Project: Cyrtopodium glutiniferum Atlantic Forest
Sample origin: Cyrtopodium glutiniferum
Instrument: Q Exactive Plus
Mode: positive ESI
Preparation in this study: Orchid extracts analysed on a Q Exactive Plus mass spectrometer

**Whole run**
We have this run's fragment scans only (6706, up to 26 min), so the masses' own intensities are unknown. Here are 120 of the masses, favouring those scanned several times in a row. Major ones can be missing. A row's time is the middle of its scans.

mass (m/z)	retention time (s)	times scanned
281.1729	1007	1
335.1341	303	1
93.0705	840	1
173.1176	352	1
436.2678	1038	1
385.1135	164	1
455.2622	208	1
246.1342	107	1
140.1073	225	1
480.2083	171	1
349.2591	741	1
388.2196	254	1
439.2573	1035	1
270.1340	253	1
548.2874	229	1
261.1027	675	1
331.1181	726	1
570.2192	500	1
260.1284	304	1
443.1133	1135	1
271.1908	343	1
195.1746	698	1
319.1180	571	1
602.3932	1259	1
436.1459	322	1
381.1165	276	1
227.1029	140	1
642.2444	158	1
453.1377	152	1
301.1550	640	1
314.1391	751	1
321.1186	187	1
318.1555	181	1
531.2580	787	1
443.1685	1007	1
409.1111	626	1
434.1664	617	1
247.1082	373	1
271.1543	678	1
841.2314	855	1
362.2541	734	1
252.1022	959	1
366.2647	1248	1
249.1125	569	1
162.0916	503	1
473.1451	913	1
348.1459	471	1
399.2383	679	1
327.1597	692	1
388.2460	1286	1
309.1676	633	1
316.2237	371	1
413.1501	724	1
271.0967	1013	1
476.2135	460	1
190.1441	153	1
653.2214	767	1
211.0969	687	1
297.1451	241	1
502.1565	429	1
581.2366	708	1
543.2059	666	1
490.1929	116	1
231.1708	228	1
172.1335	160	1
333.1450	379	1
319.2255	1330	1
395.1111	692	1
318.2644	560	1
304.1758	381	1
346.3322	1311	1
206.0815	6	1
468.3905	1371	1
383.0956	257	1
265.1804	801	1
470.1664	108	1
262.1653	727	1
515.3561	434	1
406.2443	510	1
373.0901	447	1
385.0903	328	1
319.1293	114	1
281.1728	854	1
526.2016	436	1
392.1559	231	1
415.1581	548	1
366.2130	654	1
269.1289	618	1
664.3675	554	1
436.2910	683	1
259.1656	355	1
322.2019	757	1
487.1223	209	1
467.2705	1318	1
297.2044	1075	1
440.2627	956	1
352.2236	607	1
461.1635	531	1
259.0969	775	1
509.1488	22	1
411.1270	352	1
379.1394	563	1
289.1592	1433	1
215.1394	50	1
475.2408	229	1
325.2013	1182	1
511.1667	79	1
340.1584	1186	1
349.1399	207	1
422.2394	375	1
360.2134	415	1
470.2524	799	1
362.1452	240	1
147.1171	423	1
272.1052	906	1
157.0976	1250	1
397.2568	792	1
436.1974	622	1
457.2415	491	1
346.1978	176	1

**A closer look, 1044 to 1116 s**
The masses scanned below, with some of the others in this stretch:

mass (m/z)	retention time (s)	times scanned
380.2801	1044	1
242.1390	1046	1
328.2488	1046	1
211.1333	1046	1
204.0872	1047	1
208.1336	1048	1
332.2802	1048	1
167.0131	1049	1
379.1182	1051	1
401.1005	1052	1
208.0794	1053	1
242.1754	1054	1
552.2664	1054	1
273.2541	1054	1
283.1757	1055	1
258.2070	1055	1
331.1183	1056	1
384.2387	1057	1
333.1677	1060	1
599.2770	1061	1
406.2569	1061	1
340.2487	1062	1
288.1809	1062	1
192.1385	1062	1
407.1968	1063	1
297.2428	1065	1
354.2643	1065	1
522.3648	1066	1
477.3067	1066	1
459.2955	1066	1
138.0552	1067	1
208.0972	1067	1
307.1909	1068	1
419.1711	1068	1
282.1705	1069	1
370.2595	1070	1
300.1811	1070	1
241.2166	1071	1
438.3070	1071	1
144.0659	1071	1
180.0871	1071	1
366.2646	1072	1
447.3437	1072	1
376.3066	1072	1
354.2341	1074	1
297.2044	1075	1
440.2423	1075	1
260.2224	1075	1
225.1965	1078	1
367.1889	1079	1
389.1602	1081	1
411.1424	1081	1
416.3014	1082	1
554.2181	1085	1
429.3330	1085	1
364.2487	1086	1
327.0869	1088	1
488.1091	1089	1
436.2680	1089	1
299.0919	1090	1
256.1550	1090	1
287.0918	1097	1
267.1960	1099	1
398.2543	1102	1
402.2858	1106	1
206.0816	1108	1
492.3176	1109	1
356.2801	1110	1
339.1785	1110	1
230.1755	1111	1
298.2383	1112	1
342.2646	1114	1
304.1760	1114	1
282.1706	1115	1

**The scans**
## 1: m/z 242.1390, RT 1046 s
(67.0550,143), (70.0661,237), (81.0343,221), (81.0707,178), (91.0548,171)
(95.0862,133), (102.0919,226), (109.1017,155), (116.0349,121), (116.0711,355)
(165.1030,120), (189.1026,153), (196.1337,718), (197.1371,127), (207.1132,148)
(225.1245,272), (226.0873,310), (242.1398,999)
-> Ion C12H20NO4+, likely [M+H]+ of C12H19NO4; structure open.
Peaks:
  m/z 67.0550 C5H7+
  m/z 70.0661 C4H8N+
  m/z 81.0343 C5H5O+
  m/z 81.0707 C6H9+
  m/z 91.0548 C7H7+
  m/z 95.0862 C7H11+
  m/z 102.0919 C5H12NO+
  m/z 109.1017 C8H13+
  m/z 116.0349 C4H6NO3+
  m/z 116.0711 C5H10NO2+
  m/z 196.1337 C11H18NO2+ (loss of CH2O2)
  m/z 242.1398 C12H20NO4+ precursor

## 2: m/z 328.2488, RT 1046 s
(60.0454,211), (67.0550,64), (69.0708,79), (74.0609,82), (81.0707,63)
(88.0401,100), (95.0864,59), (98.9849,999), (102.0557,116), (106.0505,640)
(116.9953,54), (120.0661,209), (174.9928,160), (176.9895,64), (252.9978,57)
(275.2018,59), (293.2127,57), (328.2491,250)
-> Ion C18H34NO4+, likely [M+H]+ of C18H33NO4; structure open. Likely class: Carboxylic acids and derivatives.
Peaks:
  m/z 60.0454 C2H6NO+
  m/z 67.0550 C5H7+
  m/z 69.0708 C5H9+
  m/z 74.0609 C3H8NO+
  m/z 81.0707 C6H9+
  m/z 88.0401 C3H6NO2+
  m/z 95.0864 C7H11+
  m/z 102.0557 C4H8NO2+
  m/z 106.0505 C3H8NO3+
  m/z 120.0661 C4H10NO3+
  m/z 275.2018 C18H27O2+ (loss of 2 H2O + NH3)
  m/z 293.2127 C18H29O3+ (loss of H2O + NH3)
  m/z 328.2491 C18H34NO4+ precursor

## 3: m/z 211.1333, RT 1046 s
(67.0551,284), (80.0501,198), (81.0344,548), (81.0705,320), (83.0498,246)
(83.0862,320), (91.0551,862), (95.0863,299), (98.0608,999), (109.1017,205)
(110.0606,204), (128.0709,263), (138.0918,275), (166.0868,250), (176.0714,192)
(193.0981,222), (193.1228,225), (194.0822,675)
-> Ion C12H19O3+, likely [M+H]+ of C12H18O3; structure open.
Peaks:
  m/z 67.0551 C5H7+
  m/z 81.0344 C5H5O+
  m/z 81.0705 C6H9+
  m/z 83.0498 C5H7O+
  m/z 83.0862 C6H11+
  m/z 91.0551 C7H7+
  m/z 95.0863 C7H11+
  m/z 109.1017 C8H13+
  m/z 193.1228 C12H17O2+ (loss of H2O)

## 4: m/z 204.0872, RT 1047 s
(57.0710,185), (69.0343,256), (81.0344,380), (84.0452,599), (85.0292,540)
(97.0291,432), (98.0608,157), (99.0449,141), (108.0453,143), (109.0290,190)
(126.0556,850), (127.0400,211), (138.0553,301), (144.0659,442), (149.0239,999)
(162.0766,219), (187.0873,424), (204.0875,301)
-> The ion is C8H14NO5+.
Peaks:
  m/z 57.0710 C4H9+
  m/z 69.0343 C4H5O+
  m/z 81.0344 C5H5O+
  m/z 84.0452 C4H6NO+
  m/z 85.0292 C4H5O2+
  m/z 97.0291 C5H5O2+
  m/z 98.0608 C5H8NO+
  m/z 99.0449 C5H7O2+
  m/z 108.0453 C6H6NO+
  m/z 109.0290 C6H5O2+
  m/z 126.0556 C6H8NO2+ (loss of C2H6O3)
  m/z 127.0400 C6H7O3+ (loss of C2H7NO2)
  m/z 138.0553 C7H8NO2+
  m/z 144.0659 C6H10NO3+ (loss of C2H4O2)
  m/z 162.0766 C6H12NO4+ (loss of C2H2O)
  m/z 204.0875 C8H14NO5+ precursor

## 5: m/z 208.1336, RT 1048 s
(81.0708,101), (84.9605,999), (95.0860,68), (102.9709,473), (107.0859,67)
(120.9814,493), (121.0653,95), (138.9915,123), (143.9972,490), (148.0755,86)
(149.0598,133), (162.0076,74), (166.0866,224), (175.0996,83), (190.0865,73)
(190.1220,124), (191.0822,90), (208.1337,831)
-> Ion formula probably C12H18NO2+. The call may need more than this one scan. Some main peaks are unassigned, so the spectrum may be mixed.

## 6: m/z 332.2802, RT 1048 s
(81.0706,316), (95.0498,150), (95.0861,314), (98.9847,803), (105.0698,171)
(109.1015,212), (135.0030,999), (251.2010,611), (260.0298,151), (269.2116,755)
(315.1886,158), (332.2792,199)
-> Ion formula probably C18H38NO4+.
Peaks:
  m/z 81.0706 C6H9+
  m/z 95.0498 C6H7O+
  m/z 95.0861 C7H11+
  m/z 105.0698 C8H9+
  m/z 109.1015 C8H13+
  m/z 251.2010 C16H27O2+
  m/z 269.2116 C16H29O3+
  m/z 332.2792 C18H38NO4+ precursor
Ranked candidates for C18H34O4 [M+NH4]+:
  diethyl tetradecanedioate, CCOC(=O)CCCCCCCCCCCCC(=O)OCC: 5%
  Octadecanedioic acid, O=C(O)CCCCCCCCCCCCCCCCC(=O)O: 3%
  16-ethoxy-16-oxohexadecanoic acid, CCOC(=O)CCCCCCCCCCCCCCC(=O)O: 3%
  not listed: 89%

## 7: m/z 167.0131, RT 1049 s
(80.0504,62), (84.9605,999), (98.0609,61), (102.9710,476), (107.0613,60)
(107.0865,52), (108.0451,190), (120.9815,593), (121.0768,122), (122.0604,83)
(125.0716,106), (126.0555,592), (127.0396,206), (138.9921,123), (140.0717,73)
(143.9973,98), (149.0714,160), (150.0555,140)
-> Probably not a sample metabolite as such: calcium adduct ion, CaC5H7N2O2+.

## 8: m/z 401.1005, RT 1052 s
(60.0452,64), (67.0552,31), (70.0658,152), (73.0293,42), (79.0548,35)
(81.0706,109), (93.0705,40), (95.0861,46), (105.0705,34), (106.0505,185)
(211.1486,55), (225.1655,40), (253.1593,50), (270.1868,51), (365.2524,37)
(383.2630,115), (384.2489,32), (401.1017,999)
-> Low-mass fragments fit 106.0505 C3H8NO3+, 105.0705 C8H9+, 95.0861 C7H11+, 93.0705 C7H9+, 81.0706 C6H9+, 79.0548 C6H7+, 73.0293 C3H5O2+, 70.0658 C4H8N+, 60.0452 C2H6NO+. Commonly read as 70.0658 (proline immonium), though other structures fit.

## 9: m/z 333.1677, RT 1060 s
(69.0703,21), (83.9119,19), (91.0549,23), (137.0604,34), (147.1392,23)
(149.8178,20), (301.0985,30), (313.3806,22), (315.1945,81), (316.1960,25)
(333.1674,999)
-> Ion formula probably C17H26NaO5+. This scan alone may not settle the call.

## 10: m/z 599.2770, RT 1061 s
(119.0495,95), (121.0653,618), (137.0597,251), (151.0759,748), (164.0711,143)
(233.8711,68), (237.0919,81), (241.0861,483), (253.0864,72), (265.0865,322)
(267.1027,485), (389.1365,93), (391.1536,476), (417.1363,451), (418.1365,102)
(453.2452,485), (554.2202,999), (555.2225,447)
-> Losses from the precursor: C2H7N to 554.2202. Low-mass fragments fit 121.0653 C8H9O+, 119.0495 C8H7O+.

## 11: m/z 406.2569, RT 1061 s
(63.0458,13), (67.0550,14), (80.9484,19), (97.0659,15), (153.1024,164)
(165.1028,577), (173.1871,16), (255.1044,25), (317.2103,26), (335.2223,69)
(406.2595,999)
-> The ion is C21H37NNaO5+. Another ion of the same compound would help confirm this.

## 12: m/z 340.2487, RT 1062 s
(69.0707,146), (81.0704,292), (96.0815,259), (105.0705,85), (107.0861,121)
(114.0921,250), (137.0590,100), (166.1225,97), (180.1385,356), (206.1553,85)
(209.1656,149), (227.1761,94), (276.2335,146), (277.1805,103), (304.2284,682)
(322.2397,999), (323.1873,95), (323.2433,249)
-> Losses from the precursor: H2O to 322.2397, 2 H2O to 304.2284, CH2O2 + H2O to 276.2335. Low-mass fragments fit 114.0921 C6H12NO+, 107.0861 C8H11+, 105.0705 C8H9+, 96.0815 C6H10N+, 81.0704 C6H9+, 69.0707 C5H9+.

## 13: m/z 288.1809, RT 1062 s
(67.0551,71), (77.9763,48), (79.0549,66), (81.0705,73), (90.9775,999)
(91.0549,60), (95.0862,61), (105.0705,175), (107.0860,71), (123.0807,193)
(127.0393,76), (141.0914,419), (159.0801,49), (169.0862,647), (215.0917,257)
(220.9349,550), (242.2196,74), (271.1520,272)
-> Ion C14H26NO5+, likely [M+NH4]+ of C14H22O5; structure open.

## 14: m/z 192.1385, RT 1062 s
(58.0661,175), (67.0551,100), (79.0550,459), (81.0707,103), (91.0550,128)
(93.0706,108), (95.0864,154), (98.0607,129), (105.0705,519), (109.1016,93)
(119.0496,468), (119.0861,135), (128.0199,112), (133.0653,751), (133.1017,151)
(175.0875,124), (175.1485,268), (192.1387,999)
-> Ion C12H18NO+, likely [M+H]+ of C12H17NO; structure open.
Peaks:
  m/z 58.0661 C3H8N+
  m/z 67.0551 C5H7+
  m/z 79.0550 C6H7+
  m/z 81.0707 C6H9+
  m/z 91.0550 C7H7+
  m/z 93.0706 C7H9+ (loss of C5H9NO)
  m/z 95.0864 C7H11+ (loss of C5H7NO)
  m/z 98.0607 C5H8NO+ (loss of C7H10)
  m/z 105.0705 C8H9+ (loss of C4H9NO)
  m/z 109.1016 C8H13+ (loss of C4H5NO)
  m/z 119.0496 C8H7O+ (loss of C4H11N)
  m/z 119.0861 C9H11+ (loss of C3H7NO)
  m/z 133.0653 C9H9O+ (loss of C3H9N)
  m/z 133.1017 C10H13+ (loss of C2H5NO)
  m/z 192.1387 C12H18NO+ precursor

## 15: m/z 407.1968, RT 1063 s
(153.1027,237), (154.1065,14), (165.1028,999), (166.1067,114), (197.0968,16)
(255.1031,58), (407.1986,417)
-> Low-mass fragments fit 165.1028 C9H13N2O+, 153.1027 C8H13N2O+.

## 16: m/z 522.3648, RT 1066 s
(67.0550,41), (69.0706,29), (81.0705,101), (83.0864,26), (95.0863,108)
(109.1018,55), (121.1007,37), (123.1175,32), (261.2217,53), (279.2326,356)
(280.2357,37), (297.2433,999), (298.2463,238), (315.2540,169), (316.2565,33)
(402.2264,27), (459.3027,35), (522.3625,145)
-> Ranked ion formulas (unconfirmed): C26H52NO9+ 0.77. Under C26H52NO9+: assigned ions: 315.2540 C18H35O4+, 297.2433 C18H33O3+, 279.2326 C18H31O2+, 261.2217 C18H29O+, 109.1018 C8H13+, 95.0863 C7H11+, 81.0705 C6H9+, 67.0550 C5H7+.

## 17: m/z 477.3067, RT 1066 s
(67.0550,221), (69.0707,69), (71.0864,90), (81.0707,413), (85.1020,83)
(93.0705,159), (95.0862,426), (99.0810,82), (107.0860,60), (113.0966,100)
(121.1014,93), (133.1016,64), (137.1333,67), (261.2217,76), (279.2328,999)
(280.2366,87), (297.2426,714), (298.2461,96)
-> Ion formula probably C24H45O9+. Likely class: Fatty Acyls.
Peaks:
  m/z 67.0550 C5H7+
  m/z 69.0707 C5H9+
  m/z 71.0864 C5H11+
  m/z 81.0707 C6H9+
  m/z 85.1020 C6H13+
  m/z 93.0705 C7H9+
  m/z 95.0862 C7H11+
  m/z 99.0810 C6H11O+
  m/z 107.0860 C8H11+
  m/z 113.0966 C7H13O+
  m/z 121.1014 C9H13+
  m/z 133.1016 C10H13+
  m/z 137.1333 C10H17+
  m/z 261.2217 C18H29O+
  m/z 279.2328 C18H31O2+

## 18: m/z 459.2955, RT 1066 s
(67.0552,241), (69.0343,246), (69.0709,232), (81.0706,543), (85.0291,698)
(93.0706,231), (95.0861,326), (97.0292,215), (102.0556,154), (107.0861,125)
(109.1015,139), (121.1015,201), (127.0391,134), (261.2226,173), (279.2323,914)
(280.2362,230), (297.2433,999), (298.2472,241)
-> Ion formula probably C24H43O8+.
Peaks:
  m/z 67.0552 C5H7+
  m/z 69.0343 C4H5O+
  m/z 69.0709 C5H9+
  m/z 81.0706 C6H9+
  m/z 85.0291 C4H5O2+
  m/z 93.0706 C7H9+
  m/z 95.0861 C7H11+
  m/z 97.0292 C5H5O2+
  m/z 107.0861 C8H11+
  m/z 109.1015 C8H13+
  m/z 121.1015 C9H13+
  m/z 127.0391 C6H7O3+
  m/z 261.2226 C18H29O+
  m/z 297.2433 C18H33O3+

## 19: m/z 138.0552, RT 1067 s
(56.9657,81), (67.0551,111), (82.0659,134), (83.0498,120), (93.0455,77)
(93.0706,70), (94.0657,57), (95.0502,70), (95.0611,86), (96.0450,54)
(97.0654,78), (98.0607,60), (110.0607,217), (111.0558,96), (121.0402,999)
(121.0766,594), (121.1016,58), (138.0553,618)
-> Ion formula probably C7H8NO2+. Some main peaks are unassigned, so the spectrum may be mixed.

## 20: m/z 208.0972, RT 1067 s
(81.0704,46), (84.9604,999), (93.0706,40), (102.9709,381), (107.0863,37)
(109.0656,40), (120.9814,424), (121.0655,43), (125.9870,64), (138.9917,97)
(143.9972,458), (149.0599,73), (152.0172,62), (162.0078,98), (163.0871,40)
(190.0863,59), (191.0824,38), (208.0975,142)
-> Ion formula probably C11H14NO3+. The call may need more than this one scan. Some main peaks are unassigned, so the spectrum may be mixed.

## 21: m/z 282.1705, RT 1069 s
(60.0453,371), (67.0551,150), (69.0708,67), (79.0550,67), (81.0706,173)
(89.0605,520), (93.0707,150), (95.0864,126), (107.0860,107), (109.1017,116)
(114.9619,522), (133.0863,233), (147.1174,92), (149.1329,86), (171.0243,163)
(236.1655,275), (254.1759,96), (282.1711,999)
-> The ion is C15H24NO4+.
Peaks:
  m/z 60.0453 C2H6NO+
  m/z 67.0551 C5H7+
  m/z 69.0708 C5H9+
  m/z 79.0550 C6H7+
  m/z 81.0706 C6H9+
  m/z 93.0707 C7H9+
  m/z 95.0864 C7H11+
  m/z 107.0860 C8H11+
  m/z 109.1017 C8H13+
  m/z 147.1174 C11H15+
  m/z 149.1329 C11H17+
  m/z 236.1655 C14H22NO2+ (loss of CH2O2)
  m/z 254.1759 C14H24NO3+ (loss of CO)
  m/z 282.1711 C15H24NO4+ precursor

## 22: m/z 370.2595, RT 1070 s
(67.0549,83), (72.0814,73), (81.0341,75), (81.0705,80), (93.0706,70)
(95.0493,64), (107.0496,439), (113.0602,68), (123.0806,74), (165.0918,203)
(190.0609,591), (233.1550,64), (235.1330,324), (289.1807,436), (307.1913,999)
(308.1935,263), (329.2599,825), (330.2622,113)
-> Ion formula probably C20H36NO5+.

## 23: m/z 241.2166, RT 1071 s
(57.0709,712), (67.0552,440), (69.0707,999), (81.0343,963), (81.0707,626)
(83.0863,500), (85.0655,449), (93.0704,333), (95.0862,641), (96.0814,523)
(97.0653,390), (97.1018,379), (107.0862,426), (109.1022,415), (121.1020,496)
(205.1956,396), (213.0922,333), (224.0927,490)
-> A weak lead: FA 15:1, C15H28O2, [M+H]+.
Peaks:
  m/z 57.0709 C4H9+
  m/z 67.0552 C5H7+
  m/z 69.0707 C5H9+
  m/z 81.0343 C5H5O+
  m/z 81.0707 C6H9+
  m/z 83.0863 C6H11+
  m/z 85.0655 C5H9O+
  m/z 93.0704 C7H9+
  m/z 95.0862 C7H11+
  m/z 97.0653 C6H9O+
  m/z 97.1018 C7H13+
  m/z 107.0862 C8H11+
  m/z 109.1022 C8H13+
  m/z 121.1020 C9H13+
  m/z 205.1956 C15H25+ (loss of 2 H2O)

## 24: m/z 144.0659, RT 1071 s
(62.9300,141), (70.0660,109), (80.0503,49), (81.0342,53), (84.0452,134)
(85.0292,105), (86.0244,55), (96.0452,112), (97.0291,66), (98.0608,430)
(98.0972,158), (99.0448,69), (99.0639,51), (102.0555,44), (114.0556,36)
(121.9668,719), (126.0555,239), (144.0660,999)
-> The ion is C6H10NO3+.
Peaks:
  m/z 70.0660 C4H8N+ (loss of C2H2O3)
  m/z 80.0503 C5H6N+ (loss of CH2O2 + H2O)
  m/z 81.0342 C5H5O+ (loss of CH5NO2)
  m/z 84.0452 C4H6NO+ (loss of C2H4O2)
  m/z 85.0292 C4H5O2+ (loss of C2H5NO)
  m/z 86.0244 C3H4NO2+ (loss of C3H6O)
  m/z 96.0452 C5H6NO+ (loss of CH4O2)
  m/z 97.0291 C5H5O2+ (loss of CH5NO)
  m/z 98.0608 C5H8NO+ (loss of CH2O2)
  m/z 99.0448 C5H7O2+ (loss of CH3NO)
  m/z 102.0555 C4H8NO2+ (loss of C2H2O)
  m/z 114.0556 C5H8NO2+ (loss of CH2O)
  m/z 126.0555 C6H8NO2+ (loss of H2O)
  m/z 144.0660 C6H10NO3+ precursor

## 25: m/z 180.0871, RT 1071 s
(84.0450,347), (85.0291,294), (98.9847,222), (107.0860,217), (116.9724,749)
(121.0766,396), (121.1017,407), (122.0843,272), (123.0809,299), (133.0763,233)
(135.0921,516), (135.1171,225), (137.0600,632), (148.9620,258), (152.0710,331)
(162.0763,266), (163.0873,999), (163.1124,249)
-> Ion C6H14NO5+, likely [M+H]+ of C6H13NO5; structure open. Some main peaks are unassigned, so the spectrum may be mixed.

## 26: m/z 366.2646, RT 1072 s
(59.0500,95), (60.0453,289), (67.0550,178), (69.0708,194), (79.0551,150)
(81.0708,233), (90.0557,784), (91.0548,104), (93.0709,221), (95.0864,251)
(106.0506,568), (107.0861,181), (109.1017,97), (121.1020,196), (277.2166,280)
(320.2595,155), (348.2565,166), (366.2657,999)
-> Ion C21H36NO4+, likely [M+H]+ of C21H35NO4; structure open. Likely class: Carboxylic acids and derivatives.
Peaks:
  m/z 59.0500 C3H7O+
  m/z 60.0453 C2H6NO+
  m/z 67.0550 C5H7+
  m/z 69.0708 C5H9+
  m/z 79.0551 C6H7+
  m/z 81.0708 C6H9+
  m/z 90.0557 C3H8NO2+
  m/z 91.0548 C7H7+
  m/z 93.0709 C7H9+
  m/z 95.0864 C7H11+
  m/z 106.0506 C3H8NO3+
  m/z 107.0861 C8H11+
  m/z 109.1017 C8H13+
  m/z 121.1020 C9H13+
  m/z 320.2595 C20H34NO2+ (loss of CH2O2)
  m/z 366.2657 C21H36NO4+ precursor

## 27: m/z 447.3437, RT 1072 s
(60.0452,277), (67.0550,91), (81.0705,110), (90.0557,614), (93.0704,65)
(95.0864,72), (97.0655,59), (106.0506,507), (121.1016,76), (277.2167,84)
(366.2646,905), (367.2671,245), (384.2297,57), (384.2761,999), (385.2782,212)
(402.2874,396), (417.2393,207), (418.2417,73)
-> Ion C23H47N2O6+, likely [M+NH4]+ of C23H43NO6; structure open.
Peaks:
  m/z 60.0452 C2H6NO+
  m/z 67.0550 C5H7+
  m/z 81.0705 C6H9+
  m/z 90.0557 C3H8NO2+
  m/z 93.0704 C7H9+
  m/z 95.0864 C7H11+
  m/z 97.0655 C6H9O+
  m/z 106.0506 C3H8NO3+
  m/z 121.1016 C9H13+
  m/z 384.2761 C21H38NO5+
  m/z 402.2874 C21H40NO6+ (loss of C2H7N)

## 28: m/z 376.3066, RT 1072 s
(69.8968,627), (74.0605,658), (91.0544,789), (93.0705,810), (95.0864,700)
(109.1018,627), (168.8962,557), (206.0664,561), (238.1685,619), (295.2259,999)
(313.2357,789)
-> Ion formula probably C20H42NO5+. This scan alone may not settle the call.

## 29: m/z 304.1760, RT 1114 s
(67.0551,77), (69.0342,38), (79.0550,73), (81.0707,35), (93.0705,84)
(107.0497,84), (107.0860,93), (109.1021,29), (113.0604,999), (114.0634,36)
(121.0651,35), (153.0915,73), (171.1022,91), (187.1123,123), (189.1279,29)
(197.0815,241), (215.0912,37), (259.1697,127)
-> Tentatively C=C(C)C(=O)OCCOCCOCCOC(=O)C(=C)C or a related isomer (C14H22O6, [M+NH4]+).
Peaks:
  m/z 67.0551 C5H7+
  m/z 79.0550 C6H7+
  m/z 93.0705 C7H9+
  m/z 107.0497 C7H7O+
  m/z 107.0860 C8H11+
  m/z 113.0604 C6H9O2+
  m/z 153.0915 C9H13O2+
  m/z 171.1022 C9H15O3+
  m/z 187.1123 C13H15O+
Ranked candidates for C14H22O6 [M+NH4]+:
  C=C(C)C(=O)OCCOCCOCCOC(=O)C(=C)C: 29%
  not listed: 71%

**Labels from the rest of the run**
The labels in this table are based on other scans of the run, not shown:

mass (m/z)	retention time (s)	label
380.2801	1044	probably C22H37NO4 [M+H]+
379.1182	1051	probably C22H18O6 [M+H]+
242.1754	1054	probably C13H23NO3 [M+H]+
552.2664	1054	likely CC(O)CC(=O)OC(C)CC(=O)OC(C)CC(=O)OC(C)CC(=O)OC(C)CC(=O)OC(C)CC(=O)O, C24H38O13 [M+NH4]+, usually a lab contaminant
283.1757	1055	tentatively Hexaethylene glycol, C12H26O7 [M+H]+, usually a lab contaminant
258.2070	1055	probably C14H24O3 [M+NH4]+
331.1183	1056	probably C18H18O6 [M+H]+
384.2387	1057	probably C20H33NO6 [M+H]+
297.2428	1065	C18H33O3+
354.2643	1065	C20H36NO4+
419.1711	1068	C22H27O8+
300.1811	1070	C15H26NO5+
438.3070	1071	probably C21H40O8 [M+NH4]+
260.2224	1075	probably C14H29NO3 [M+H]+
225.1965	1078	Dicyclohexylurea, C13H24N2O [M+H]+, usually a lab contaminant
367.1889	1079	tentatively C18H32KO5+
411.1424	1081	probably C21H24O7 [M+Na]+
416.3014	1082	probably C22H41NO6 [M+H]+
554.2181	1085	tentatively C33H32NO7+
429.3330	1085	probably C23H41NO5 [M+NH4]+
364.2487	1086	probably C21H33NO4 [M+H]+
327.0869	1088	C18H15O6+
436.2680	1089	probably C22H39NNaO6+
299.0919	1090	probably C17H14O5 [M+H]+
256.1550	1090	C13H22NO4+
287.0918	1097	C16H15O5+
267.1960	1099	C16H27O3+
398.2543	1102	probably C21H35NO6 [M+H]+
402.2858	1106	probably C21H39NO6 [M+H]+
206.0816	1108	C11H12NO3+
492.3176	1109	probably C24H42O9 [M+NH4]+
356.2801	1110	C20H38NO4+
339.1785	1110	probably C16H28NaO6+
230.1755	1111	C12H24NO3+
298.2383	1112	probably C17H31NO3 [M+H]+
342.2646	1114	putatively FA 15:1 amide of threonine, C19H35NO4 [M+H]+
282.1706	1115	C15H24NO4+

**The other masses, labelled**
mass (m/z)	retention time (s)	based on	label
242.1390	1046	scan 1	probably C12H19NO4 [M+H]+
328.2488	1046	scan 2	probably C18H33NO4 [M+H]+
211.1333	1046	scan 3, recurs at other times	probably C12H18O3 [M+H]+ (perhaps background, or a peak's tail)
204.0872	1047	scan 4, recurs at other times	C8H14NO5+ (perhaps background, or a peak's tail)
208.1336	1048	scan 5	tentatively C12H18NO2+ (the spectrum may be mixed)
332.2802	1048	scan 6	tentatively C18H38NO4+
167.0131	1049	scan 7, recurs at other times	probably a calcium adduct ion (perhaps background, or a peak's tail)
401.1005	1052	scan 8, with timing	probably [M+Na]+ of the molecule that gives 379.1182 (C22H18O6)
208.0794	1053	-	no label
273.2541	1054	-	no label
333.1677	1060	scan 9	tentatively C17H26NaO5+
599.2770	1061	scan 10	no label
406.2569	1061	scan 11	probably C21H37NNaO5+
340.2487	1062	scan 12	no label
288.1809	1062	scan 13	probably C14H22O5 [M+NH4]+
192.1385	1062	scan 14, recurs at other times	probably C12H17NO [M+H]+ (perhaps background, or a peak's tail)
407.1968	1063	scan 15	no label
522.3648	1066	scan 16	no label
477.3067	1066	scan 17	tentatively C24H45O9+
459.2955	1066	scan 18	tentatively C24H43O8+
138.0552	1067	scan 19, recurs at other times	tentatively C7H8NO2+ (the spectrum may be mixed) (perhaps background, or a peak's tail)
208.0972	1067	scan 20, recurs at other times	tentatively C11H14NO3+ (the spectrum may be mixed) (perhaps background, or a peak's tail)
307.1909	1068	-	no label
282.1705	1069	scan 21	C15H24NO4+
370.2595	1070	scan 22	tentatively C20H36NO5+
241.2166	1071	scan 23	tentatively FA 15:1, C15H28O2 [M+H]+
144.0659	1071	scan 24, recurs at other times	C6H10NO3+ (perhaps background, or a peak's tail)
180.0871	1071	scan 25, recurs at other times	probably C6H13NO5 [M+H]+ (the spectrum may be mixed) (perhaps background, or a peak's tail)
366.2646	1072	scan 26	probably C21H35NO4 [M+H]+
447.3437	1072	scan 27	probably C23H43NO6 [M+NH4]+
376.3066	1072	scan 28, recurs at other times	tentatively C20H42NO5+ (perhaps background, or a peak's tail)
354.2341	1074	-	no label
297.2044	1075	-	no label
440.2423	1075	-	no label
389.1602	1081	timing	probably [M+H]+ of the molecule that gives 411.1424 (C21H24O7)
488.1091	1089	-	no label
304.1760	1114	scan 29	tentatively C=C(C)C(=O)OCCOCCOCCOC(=O)C(=C)C or an isomer, C14H22O6 [M+NH4]+, usually a lab contaminant

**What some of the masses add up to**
- At 1051 s, 2 masses probably come from one molecule, C22H18O6: 379.1182 [M+H]+ and 401.1005 [M+Na]+.
- At 1081 s, 2 masses probably come from one molecule, C21H24O7: 411.1424 [M+Na]+ and 389.1602 [M+H]+.